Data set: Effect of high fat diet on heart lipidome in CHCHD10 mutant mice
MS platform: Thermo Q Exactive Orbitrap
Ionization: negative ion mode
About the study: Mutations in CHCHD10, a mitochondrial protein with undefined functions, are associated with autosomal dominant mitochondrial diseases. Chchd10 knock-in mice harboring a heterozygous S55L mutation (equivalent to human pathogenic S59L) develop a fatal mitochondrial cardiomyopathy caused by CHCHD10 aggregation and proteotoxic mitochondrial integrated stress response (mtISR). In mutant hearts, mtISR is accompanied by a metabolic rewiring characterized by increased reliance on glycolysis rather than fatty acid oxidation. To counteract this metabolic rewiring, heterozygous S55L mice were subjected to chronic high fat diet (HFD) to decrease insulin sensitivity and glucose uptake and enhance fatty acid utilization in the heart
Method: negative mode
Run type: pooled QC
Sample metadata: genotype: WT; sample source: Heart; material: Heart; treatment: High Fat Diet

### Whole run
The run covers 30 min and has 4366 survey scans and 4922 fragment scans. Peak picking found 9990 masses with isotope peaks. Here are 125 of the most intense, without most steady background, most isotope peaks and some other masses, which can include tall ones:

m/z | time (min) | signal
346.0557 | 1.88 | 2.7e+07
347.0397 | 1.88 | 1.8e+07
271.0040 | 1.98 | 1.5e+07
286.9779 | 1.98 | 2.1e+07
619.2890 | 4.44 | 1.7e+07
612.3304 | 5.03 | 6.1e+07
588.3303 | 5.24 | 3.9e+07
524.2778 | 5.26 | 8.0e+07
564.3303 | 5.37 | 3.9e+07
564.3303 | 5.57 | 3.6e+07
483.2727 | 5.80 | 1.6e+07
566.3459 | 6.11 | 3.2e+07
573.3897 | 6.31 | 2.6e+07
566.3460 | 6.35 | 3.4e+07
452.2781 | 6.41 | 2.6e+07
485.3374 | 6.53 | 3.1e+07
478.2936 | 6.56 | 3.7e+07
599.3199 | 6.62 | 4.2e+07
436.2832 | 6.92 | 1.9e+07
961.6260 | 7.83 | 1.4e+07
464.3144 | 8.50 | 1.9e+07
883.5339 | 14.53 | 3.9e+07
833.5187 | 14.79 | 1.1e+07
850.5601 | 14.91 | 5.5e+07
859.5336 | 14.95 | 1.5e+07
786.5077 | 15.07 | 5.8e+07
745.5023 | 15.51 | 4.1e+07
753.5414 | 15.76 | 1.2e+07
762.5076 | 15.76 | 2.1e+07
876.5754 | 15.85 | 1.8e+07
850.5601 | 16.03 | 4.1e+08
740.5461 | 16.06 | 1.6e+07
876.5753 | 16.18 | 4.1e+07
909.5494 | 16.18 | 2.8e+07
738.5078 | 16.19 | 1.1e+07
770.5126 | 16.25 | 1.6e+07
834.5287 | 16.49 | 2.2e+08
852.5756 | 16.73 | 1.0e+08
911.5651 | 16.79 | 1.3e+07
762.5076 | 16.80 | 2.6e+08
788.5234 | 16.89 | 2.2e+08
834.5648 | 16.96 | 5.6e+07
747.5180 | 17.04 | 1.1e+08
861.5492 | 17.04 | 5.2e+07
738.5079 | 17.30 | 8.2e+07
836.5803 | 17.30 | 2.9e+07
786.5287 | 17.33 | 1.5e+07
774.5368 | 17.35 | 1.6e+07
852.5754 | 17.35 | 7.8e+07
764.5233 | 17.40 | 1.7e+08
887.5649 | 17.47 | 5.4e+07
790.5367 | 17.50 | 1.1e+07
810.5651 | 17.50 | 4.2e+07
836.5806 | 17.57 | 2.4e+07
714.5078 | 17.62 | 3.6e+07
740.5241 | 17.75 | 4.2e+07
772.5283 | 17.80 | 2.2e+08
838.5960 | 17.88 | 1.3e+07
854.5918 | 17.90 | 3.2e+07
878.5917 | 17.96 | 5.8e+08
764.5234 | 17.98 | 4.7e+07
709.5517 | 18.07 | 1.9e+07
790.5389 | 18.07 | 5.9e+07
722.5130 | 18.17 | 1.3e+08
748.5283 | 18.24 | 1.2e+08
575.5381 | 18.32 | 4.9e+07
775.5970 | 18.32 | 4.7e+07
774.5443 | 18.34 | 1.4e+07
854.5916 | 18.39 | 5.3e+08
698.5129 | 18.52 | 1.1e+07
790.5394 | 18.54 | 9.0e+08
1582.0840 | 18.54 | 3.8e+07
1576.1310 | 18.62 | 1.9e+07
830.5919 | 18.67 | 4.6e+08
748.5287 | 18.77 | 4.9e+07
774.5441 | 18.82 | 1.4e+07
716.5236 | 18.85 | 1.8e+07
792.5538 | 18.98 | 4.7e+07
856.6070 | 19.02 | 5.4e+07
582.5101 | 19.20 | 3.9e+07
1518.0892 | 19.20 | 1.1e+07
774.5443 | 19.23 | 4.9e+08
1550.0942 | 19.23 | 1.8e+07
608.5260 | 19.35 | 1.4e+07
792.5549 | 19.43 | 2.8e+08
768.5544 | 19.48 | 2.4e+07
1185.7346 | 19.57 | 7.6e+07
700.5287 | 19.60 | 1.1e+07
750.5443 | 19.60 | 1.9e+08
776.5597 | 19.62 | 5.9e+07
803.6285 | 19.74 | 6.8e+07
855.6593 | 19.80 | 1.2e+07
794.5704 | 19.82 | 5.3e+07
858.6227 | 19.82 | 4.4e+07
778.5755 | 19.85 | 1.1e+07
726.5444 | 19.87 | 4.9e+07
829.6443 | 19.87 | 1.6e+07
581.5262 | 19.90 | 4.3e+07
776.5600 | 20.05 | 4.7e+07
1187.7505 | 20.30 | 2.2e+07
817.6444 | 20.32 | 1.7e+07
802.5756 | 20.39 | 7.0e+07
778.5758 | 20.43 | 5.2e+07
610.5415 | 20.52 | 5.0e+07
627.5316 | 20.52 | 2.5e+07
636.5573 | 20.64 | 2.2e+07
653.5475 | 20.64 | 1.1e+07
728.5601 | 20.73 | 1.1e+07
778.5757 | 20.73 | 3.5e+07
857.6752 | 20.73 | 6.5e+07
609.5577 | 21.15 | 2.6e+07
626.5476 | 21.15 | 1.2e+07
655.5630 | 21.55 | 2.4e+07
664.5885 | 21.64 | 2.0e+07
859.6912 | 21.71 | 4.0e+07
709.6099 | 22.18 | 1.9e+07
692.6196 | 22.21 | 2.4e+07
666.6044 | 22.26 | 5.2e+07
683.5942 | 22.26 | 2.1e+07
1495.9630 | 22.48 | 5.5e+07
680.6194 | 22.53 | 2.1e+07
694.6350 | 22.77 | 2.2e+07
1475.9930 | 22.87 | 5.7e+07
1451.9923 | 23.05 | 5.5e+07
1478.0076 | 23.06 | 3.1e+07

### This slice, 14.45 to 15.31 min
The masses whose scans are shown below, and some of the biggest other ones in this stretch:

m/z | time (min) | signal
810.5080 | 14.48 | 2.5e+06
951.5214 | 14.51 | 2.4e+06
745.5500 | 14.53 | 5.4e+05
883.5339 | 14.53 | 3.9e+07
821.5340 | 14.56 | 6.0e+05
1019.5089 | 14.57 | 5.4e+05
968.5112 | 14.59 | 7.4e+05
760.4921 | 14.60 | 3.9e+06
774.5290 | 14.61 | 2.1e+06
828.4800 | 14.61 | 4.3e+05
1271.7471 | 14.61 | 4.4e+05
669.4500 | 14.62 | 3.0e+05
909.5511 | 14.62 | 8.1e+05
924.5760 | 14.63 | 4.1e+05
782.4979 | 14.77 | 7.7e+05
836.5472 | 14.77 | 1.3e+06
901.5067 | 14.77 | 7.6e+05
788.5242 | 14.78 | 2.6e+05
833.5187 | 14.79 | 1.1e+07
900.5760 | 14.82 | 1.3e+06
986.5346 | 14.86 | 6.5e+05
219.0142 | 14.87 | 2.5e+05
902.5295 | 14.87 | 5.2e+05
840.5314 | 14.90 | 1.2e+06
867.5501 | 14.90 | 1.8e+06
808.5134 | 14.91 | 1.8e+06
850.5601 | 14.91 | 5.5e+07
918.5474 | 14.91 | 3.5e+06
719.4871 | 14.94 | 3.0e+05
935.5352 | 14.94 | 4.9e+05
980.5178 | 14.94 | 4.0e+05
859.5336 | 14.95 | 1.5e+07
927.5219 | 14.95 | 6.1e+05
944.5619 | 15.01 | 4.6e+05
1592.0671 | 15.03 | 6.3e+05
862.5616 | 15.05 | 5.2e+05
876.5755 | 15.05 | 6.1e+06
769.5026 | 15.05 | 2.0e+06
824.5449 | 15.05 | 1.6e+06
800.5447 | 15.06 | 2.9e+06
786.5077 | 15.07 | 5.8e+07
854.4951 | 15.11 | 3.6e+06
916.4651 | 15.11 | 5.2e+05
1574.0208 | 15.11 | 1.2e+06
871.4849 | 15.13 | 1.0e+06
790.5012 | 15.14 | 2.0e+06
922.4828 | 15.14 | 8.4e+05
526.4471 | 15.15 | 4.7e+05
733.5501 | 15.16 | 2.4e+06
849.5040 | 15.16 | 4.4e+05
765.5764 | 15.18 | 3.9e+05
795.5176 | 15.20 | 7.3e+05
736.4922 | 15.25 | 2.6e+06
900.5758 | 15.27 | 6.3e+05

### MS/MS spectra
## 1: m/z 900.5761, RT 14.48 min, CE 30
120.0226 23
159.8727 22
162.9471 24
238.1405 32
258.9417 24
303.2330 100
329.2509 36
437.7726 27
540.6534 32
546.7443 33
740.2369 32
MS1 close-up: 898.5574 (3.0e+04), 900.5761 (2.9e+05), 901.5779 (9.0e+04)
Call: Likely formula C50H82NO8P ([M+HCOO]-, ion C51H83NO10P-). Much of the strong signal is not assigned to this ion.

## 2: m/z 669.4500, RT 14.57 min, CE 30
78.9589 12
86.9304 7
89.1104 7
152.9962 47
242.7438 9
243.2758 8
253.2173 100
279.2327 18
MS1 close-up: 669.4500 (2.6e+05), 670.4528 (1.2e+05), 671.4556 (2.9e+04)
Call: phosphatidic acid; PA 16:1_18:2; C37H67O8P; [M-H]-.
Fragment ions: 78.9589 O3P-; 152.9962 C3H6O5P-; 253.2173 C16H29O2-; 279.2327 C18H31O2-

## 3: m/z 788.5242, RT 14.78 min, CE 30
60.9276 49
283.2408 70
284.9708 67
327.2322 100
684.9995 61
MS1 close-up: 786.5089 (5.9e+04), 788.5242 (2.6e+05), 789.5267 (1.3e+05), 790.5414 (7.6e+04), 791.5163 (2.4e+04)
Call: Ion formula probably C45H75NO8P-.

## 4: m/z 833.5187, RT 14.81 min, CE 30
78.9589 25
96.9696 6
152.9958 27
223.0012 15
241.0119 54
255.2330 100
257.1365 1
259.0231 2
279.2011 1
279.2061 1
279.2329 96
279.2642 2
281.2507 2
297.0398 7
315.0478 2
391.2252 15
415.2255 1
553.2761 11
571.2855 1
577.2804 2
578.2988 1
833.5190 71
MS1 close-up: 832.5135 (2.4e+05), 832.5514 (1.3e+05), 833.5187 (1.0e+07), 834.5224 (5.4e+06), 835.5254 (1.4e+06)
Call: PI 16:0_18:2, C43H79O13P, [M-H]-; phosphatidylinositol by its class-specific fragments.
Fragment ions: 78.9589 O3P-; 96.9696 H2O4P-; 152.9958 C3H6O5P-; 223.0012 C6H8O7P-; 241.0119 C6H10O8P-; 255.2330 C16H31O2-; 279.2329 C18H31O2-; 297.0398 C16H9O6-; 391.2252 C19H36O6P-; 833.5190 C43H78O13P- precursor

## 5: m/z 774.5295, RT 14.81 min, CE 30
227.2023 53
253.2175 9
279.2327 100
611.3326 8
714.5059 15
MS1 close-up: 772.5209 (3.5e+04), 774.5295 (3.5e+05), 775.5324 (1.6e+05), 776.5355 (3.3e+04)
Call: Fragments are those of a phosphatidylcholine. Mass fits PC 14:0_18:2, C40H76NO8P, as [M+HCOO]-.
Fragment ions: 227.2023 C14H27O2-; 253.2175 C16H29O2-; 279.2327 C18H31O2-; 714.5059 C39H73NO8P-

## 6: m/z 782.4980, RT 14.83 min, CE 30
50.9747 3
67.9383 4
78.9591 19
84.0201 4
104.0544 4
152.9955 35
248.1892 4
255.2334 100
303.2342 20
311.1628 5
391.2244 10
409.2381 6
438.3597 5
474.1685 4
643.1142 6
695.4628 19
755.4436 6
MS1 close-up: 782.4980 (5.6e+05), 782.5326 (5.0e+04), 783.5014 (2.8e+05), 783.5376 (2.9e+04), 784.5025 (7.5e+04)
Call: [M-H]- of PS 16:0_20:4, C42H74NO10P (rule-based lipid annotation).
Fragment ions: 78.9591 O3P-; 152.9955 C3H6O5P-; 255.2334 C16H31O2-; 311.1628 C13H28O6P-; 391.2244 C19H36O6P-; 409.2381 C26H33O4-; 438.3597 C26H48NO4-

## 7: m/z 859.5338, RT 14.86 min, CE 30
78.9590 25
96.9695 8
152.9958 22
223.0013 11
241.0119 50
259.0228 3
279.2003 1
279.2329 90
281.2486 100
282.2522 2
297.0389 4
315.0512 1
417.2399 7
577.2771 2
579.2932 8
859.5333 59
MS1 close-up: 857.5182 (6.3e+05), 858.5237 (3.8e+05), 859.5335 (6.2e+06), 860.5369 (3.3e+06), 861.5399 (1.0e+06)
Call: phosphatidylinositol; PI 18:1_18:2; C45H81O13P; [M-H]-.
Fragment ions: 78.9590 O3P-; 96.9695 H2O4P-; 152.9958 C3H6O5P-; 223.0013 C6H8O7P-; 241.0119 C6H10O8P-; 279.2329 C18H31O2-; 281.2486 C18H33O2-; 417.2399 C21H38O6P-; 579.2932 C27H48O11P-; 859.5333 C45H80O13P- precursor

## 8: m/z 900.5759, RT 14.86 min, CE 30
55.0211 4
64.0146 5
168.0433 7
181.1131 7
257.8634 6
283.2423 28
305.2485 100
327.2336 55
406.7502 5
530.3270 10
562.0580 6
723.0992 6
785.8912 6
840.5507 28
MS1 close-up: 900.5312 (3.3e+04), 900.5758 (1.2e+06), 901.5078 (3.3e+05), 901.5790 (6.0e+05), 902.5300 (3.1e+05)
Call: Lipid: PC 20:3_22:6 (C50H82NO8P, [M+HCOO]-).
Fragment ions: 168.0433 C4H11NO4P-; 283.2423 C21H31-; 305.2485 C20H33O2-; 327.2336 C22H31O2-; 530.3270 C34H44NO4-

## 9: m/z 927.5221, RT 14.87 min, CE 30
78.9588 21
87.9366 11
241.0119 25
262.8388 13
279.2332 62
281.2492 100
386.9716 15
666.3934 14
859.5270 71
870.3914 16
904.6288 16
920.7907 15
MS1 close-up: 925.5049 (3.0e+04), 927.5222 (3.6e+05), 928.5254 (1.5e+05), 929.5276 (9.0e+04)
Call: Comes out with scan 7, and together they fit one molecule, C45H81O13P, as [M-H]- there and [M-H+HCOONa]- here. Probably PI 36:3, C45H81O13P, as [M-H+HCOONa]-. Another ion of the same compound would help confirm this. Estimated probability 0.78.
Fragment ions: 78.9588 O3P-; 279.2332 C18H31O2-; 281.2492 C18H33O2-

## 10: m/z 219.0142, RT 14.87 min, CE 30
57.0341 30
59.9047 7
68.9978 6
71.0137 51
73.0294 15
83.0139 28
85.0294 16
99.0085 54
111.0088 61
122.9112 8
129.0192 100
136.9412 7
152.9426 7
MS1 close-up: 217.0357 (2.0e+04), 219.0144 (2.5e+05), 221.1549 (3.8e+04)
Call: Composition C7H7O8-; not identified further. Estimated probability 0.99.
Fragment ions: 57.0341 C3H5O-; 68.9978 C3HO2-; 71.0137 C3H3O2-; 73.0294 C3H5O2-; 83.0139 C4H3O2-; 85.0294 C4H5O2-; 99.0085 C4H3O3-; 111.0088 C5H3O3-; 129.0192 C5H5O4-

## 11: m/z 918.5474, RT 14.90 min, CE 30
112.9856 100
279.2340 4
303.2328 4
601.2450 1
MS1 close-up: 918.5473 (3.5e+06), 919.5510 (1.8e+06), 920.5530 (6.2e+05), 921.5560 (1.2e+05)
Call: Composition C48H82NNaO12P-; not identified further. Another ion of the same compound would help confirm this. Estimated probability 0.96.
Fragment ions: 112.9856 C2H2NaO4-

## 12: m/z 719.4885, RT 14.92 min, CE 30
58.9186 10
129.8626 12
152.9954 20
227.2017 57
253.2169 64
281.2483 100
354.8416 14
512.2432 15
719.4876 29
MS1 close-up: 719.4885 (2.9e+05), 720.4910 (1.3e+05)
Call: Lipid: PG 14:0_18:1 (C38H73O10P, [M-H]-). Chain lengths come from the fragments; sn-positions and double-bond positions are open.
Fragment ions: 152.9954 C3H6O5P-; 227.2017 C14H27O2-; 253.2169 C16H29O2-; 281.2483 C18H33O2-; 719.4876 C38H72O10P- precursor

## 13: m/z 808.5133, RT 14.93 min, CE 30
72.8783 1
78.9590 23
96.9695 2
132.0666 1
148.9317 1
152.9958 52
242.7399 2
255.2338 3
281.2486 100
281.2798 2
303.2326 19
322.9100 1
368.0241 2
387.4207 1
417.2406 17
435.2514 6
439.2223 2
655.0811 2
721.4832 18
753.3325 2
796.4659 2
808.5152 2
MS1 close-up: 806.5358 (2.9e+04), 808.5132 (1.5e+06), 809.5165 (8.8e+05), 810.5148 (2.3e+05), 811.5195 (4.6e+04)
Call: [M-H]- of PS 18:1_20:4, C44H76NO10P (rule-based lipid annotation).
Fragment ions: 78.9590 O3P-; 152.9958 C3H6O5P-; 281.2486 C18H33O2-; 303.2326 C20H31O2-; 417.2406 C21H38O6P-; 435.2514 C21H40O7P-; 808.5152 C44H75NO10P- precursor

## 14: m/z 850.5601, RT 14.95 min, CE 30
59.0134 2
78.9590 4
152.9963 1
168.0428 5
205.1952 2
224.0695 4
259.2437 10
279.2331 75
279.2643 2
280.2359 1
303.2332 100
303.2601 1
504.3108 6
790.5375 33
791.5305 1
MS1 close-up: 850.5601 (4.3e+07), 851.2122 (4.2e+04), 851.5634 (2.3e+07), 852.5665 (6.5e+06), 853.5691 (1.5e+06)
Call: Lipid: PC 18:2_20:4 (C46H80NO8P, [M+HCOO]-). Chain lengths come from the fragments; sn-positions and double-bond positions are open.
Fragment ions: 78.9590 O3P-; 168.0428 C4H11NO4P-; 224.0695 C7H15NO5P-; 259.2437 C19H31-; 279.2331 C18H31O2-; 303.2332 C20H31O2-; 504.3108 C25H47NO7P-; 790.5375 C45H77NO8P-

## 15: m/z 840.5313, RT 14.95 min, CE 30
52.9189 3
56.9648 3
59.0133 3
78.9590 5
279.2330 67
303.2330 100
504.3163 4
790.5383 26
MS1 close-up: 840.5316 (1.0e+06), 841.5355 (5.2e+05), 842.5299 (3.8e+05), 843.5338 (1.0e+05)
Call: Comes out with scan 14, and the two masses fit one molecule, C46H80NO8P, as [M+HCOO]- there and [M+Cl]- here. Lipid PC 38:6 (C46H80NO8P, [M+Cl]-); chains and positions are not fixed. Estimated probability 0.93.
Fragment ions: 279.2330 C18H31O2-; 303.2330 C20H31O2-

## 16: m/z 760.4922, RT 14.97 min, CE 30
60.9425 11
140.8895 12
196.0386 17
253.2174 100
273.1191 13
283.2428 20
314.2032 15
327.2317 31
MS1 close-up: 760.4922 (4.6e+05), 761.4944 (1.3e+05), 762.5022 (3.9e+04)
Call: phosphatidylethanolamine; PE 16:1_22:6; C43H72NO8P; [M-H]-.
Fragment ions: 196.0386 C5H11NO5P-; 253.2174 C16H29O2-; 283.2428 C21H31-

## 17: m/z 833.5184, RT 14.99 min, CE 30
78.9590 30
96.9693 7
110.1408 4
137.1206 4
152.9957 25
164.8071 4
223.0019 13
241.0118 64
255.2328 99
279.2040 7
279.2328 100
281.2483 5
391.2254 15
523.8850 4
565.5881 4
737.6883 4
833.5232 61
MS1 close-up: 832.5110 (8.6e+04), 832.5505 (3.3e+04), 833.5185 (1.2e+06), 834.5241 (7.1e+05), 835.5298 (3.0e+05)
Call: [M-H]- of PI 16:0_18:2, C43H79O13P (rule-based lipid annotation).
Fragment ions: 78.9590 O3P-; 96.9693 H2O4P-; 152.9957 C3H6O5P-; 223.0019 C6H8O7P-; 241.0118 C6H10O8P-; 255.2328 C16H31O2-; 279.2328 C18H31O2-; 281.2483 C18H33O2-; 391.2254 C19H36O6P-; 833.5232 C43H78O13P- precursor

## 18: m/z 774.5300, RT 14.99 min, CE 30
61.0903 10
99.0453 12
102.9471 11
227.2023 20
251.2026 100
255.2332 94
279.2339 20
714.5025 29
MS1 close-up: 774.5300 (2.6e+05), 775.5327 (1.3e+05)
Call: Lipid PC 32:2 (C40H76NO8P, [M+HCOO]-); chains and positions are not fixed. Estimated probability 0.94.
Fragment ions: 99.0453 C5H7O2-; 227.2023 C14H27O2-; 255.2332 C16H31O2-

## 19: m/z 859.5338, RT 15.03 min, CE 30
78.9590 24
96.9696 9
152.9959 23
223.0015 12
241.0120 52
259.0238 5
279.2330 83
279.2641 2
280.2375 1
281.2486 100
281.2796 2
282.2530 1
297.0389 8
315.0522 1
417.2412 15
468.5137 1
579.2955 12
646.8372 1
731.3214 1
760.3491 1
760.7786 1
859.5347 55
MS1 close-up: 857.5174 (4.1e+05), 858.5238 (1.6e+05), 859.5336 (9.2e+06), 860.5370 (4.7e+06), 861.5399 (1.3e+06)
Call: PI 18:1_18:2, C45H81O13P, [M-H]-; phosphatidylinositol by its class-specific fragments.
Fragment ions: 78.9590 O3P-; 96.9696 H2O4P-; 152.9959 C3H6O5P-; 223.0015 C6H8O7P-; 241.0120 C6H10O8P-; 259.0238 C13H7O6-; 279.2330 C18H31O2-; 281.2486 C18H33O2-; 297.0389 C9H14O9P-; 417.2412 C21H38O6P-; 579.2955 C27H48O11P-; 859.5347 C45H80O13P- precursor

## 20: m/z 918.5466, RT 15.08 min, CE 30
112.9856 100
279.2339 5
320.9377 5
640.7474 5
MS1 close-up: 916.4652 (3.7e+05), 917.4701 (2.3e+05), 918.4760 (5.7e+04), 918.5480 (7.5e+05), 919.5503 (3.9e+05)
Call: Comes out with scan 14, and together they fit one molecule, C46H80NO8P, as [M+HCOO]- there and [M+HCOO+HCOONa]- here. So this ion is probably C48H82NNaO12P-.
Fragment ions: 112.9856 C2H2NaO4-; 279.2339 C18H31O2-

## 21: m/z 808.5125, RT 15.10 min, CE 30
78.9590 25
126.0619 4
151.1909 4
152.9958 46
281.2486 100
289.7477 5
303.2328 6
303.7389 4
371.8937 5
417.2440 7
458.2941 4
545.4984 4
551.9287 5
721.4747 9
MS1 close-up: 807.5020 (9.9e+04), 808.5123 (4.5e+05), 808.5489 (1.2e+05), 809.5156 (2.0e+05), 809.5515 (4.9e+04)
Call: Likely formula C44H76NO10P ([M-H]-, ion C44H75NO10P-). Estimated probability 0.95.
Fragment ions: 78.9590 O3P-; 152.9958 C3H6O5P-; 281.2486 C18H33O2-; 303.2328 C20H31O2-; 417.2440 C28H33O3-

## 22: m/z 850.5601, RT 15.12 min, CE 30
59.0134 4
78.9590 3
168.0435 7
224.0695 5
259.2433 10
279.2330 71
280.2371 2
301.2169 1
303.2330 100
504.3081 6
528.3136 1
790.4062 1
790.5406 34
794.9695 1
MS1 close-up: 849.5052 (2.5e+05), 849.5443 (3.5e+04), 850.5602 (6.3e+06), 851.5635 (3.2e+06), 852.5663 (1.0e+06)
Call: Fragments are those of a phosphatidylcholine. Mass fits PC 18:2_20:4, C46H80NO8P, as [M+HCOO]-. Chain lengths come from the fragments; sn-positions and double-bond positions are open.
Fragment ions: 59.0134 C2H3O2-; 168.0435 C4H11NO4P-; 224.0695 C7H15NO5P-; 259.2433 C19H31-; 279.2330 C18H31O2-; 303.2330 C20H31O2-; 504.3081 C25H47NO7P-; 790.5406 C45H77NO8P-

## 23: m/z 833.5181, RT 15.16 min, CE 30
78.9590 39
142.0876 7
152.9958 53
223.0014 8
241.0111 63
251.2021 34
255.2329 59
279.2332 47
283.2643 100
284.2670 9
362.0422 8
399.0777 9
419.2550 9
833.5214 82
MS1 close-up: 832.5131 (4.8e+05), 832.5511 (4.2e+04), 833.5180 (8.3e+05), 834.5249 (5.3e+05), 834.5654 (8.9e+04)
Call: phosphatidylinositol; PI 34:2; C43H79O13P; [M-H]-.
Fragment ions: 78.9590 O3P-; 152.9958 C3H6O5P-; 223.0014 C6H8O7P-; 241.0111 C6H10O8P-; 251.2021 C16H27O2-; 255.2329 C16H31O2-; 279.2332 C18H31O2-; 283.2643 C18H35O2-; 833.5214 C43H78O13P- precursor

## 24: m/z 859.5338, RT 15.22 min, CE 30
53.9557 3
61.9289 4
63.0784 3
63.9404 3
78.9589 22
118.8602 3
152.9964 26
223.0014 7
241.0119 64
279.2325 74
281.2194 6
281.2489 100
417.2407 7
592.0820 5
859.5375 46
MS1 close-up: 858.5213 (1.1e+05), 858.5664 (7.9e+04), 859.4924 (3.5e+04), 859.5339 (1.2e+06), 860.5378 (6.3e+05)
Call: phosphatidylinositol; PI 18:1_18:2; C45H81O13P; [M-H]-.
Fragment ions: 78.9589 O3P-; 152.9964 C3H6O5P-; 223.0014 C6H8O7P-; 241.0119 C6H10O8P-; 279.2325 C18H31O2-; 281.2489 C18H33O2-; 417.2407 C21H38O6P-; 859.5375 C45H80O13P- precursor

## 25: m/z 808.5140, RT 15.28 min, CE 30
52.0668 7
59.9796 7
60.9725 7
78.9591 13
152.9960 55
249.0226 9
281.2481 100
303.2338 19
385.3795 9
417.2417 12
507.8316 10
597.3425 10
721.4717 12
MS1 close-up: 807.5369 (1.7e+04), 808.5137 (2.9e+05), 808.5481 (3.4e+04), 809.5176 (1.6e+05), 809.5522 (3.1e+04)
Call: Composition C44H75NO10P-; not identified further. Estimated probability 0.99.
Fragment ions: 78.9591 O3P-; 152.9960 C3H6O5P-; 281.2481 C18H33O2-; 303.2338 C20H31O2-; 417.2417 C21H38O6P-; 597.3425 C31H52NO8P-•

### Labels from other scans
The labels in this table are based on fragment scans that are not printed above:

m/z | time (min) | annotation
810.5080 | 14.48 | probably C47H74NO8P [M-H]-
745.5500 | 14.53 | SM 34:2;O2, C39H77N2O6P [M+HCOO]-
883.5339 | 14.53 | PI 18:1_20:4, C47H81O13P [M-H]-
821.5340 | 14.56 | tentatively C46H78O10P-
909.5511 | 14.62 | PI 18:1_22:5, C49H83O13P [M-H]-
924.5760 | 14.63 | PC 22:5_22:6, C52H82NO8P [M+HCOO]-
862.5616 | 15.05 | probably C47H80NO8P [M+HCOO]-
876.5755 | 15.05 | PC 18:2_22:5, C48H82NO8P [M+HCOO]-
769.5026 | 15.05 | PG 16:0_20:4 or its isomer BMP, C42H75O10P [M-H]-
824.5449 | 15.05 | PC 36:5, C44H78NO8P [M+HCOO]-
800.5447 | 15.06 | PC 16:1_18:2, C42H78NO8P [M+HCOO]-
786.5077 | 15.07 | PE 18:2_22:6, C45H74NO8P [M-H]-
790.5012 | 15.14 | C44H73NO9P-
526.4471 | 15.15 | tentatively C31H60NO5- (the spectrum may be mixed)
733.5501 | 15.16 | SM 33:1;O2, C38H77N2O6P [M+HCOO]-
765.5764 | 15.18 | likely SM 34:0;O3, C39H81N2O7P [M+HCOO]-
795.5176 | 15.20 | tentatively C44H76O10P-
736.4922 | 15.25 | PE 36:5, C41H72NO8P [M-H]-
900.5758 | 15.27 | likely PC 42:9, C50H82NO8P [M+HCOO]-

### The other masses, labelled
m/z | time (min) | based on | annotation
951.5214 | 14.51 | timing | probably [M-H+HCOONa]- of the molecule that gives 883.5339 (PI 18:1_20:4)
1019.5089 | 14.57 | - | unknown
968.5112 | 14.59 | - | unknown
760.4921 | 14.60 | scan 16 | PE 16:1_22:6, C43H72NO8P [M-H]-
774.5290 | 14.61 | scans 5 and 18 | PC 14:0_18:2, C40H76NO8P [M+HCOO]-
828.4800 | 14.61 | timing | probably [M-H+HCOONa]- of the molecule that gives 760.4921 (PE 16:1_22:6)
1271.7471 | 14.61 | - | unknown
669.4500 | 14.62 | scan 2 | PA 16:1_18:2, C37H67O8P [M-H]-
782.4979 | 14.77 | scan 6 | PS 16:0_20:4, C42H74NO10P [M-H]-
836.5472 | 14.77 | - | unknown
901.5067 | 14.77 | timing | probably [M-H+HCOONa]- of the molecule that gives 833.5187 (PI 16:0_18:2)
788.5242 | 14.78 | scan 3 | tentatively C45H75NO8P-
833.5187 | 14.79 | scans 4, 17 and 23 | PI 16:0_18:2, C43H79O13P [M-H]-
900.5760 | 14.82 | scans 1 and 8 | PC 20:3_22:6, C50H82NO8P [M+HCOO]-
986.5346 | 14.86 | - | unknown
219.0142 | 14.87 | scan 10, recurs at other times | C7H7O8- (perhaps background, or a peak's tail)
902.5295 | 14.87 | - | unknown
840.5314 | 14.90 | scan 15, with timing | probably [M+Cl]- of the molecule that gives 850.5601 (PC 18:2_20:4)
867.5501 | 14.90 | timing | probably [M+NO3]- of the molecule that gives 850.5601 (PC 18:2_20:4)
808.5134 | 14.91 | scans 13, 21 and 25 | PS 18:1_20:4, C44H76NO10P [M-H]-
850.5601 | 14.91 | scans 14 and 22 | PC 18:2_20:4, C46H80NO8P [M+HCOO]-
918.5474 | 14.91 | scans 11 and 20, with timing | probably [M+HCOO+HCOONa]- of the molecule that gives 850.5601 (PC 18:2_20:4)
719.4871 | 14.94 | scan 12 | PG 14:0_18:1 or its isomer BMP, C38H73O10P [M-H]-
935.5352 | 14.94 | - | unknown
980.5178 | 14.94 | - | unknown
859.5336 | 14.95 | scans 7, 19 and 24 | PI 18:1_18:2, C45H81O13P [M-H]-
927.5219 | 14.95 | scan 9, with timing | probably [M-H+HCOONa]- of the molecule that gives 859.5336 (PI 18:1_18:2)
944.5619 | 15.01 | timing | probably [M+HCOO+HCOONa]- of the molecule that gives 876.5755 (PC 18:2_22:5)
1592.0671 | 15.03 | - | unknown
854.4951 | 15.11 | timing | probably [M-H+HCOONa]- of the molecule that gives 786.5077 (PE 18:2_22:6)
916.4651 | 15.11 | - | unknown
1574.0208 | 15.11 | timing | probably [2M-H]- of the molecule that gives 786.5077 (PE 18:2_22:6)
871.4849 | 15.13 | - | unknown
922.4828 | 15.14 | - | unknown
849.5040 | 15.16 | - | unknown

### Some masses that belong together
- At 14.53 min, 2 masses probably come from one molecule, PI 18:1_20:4 (C47H81O13P): 883.5339 [M-H]- and 951.5214 [M-H+HCOONa]-.
- At 14.60 min, 2 masses probably come from one molecule, PE 16:1_22:6 (C43H72NO8P): 760.4921 [M-H]- and 828.4800 [M-H+HCOONa]-.
- At 14.79 min, 2 masses probably come from one molecule, PI 16:0_18:2 (C43H79O13P): 833.5187 [M-H]- and 901.5067 [M-H+HCOONa]-.
- At 14.91 min, 4 masses probably come from one molecule, PC 18:2_20:4 (C46H80NO8P): 850.5601 [M+HCOO]-, 840.5314 [M+Cl]-, 867.5501 [M+NO3]- and 918.5474 [M+HCOO+HCOONa]-.
- At 14.95 min, 2 masses probably come from one molecule, PI 18:1_18:2 (C45H81O13P): 859.5336 [M-H]- and 927.5219 [M-H+HCOONa]-.
- At 15.05 min, 2 masses probably come from one molecule, PC 18:2_22:5 (C48H82NO8P): 876.5755 [M+HCOO]- and 944.5619 [M+HCOO+HCOONa]-.
- At 15.07 min, 3 masses probably come from one molecule, PE 18:2_22:6 (C45H74NO8P): 786.5077 [M-H]-, 854.4951 [M-H+HCOONa]- and 1574.0208 [2M-H]-.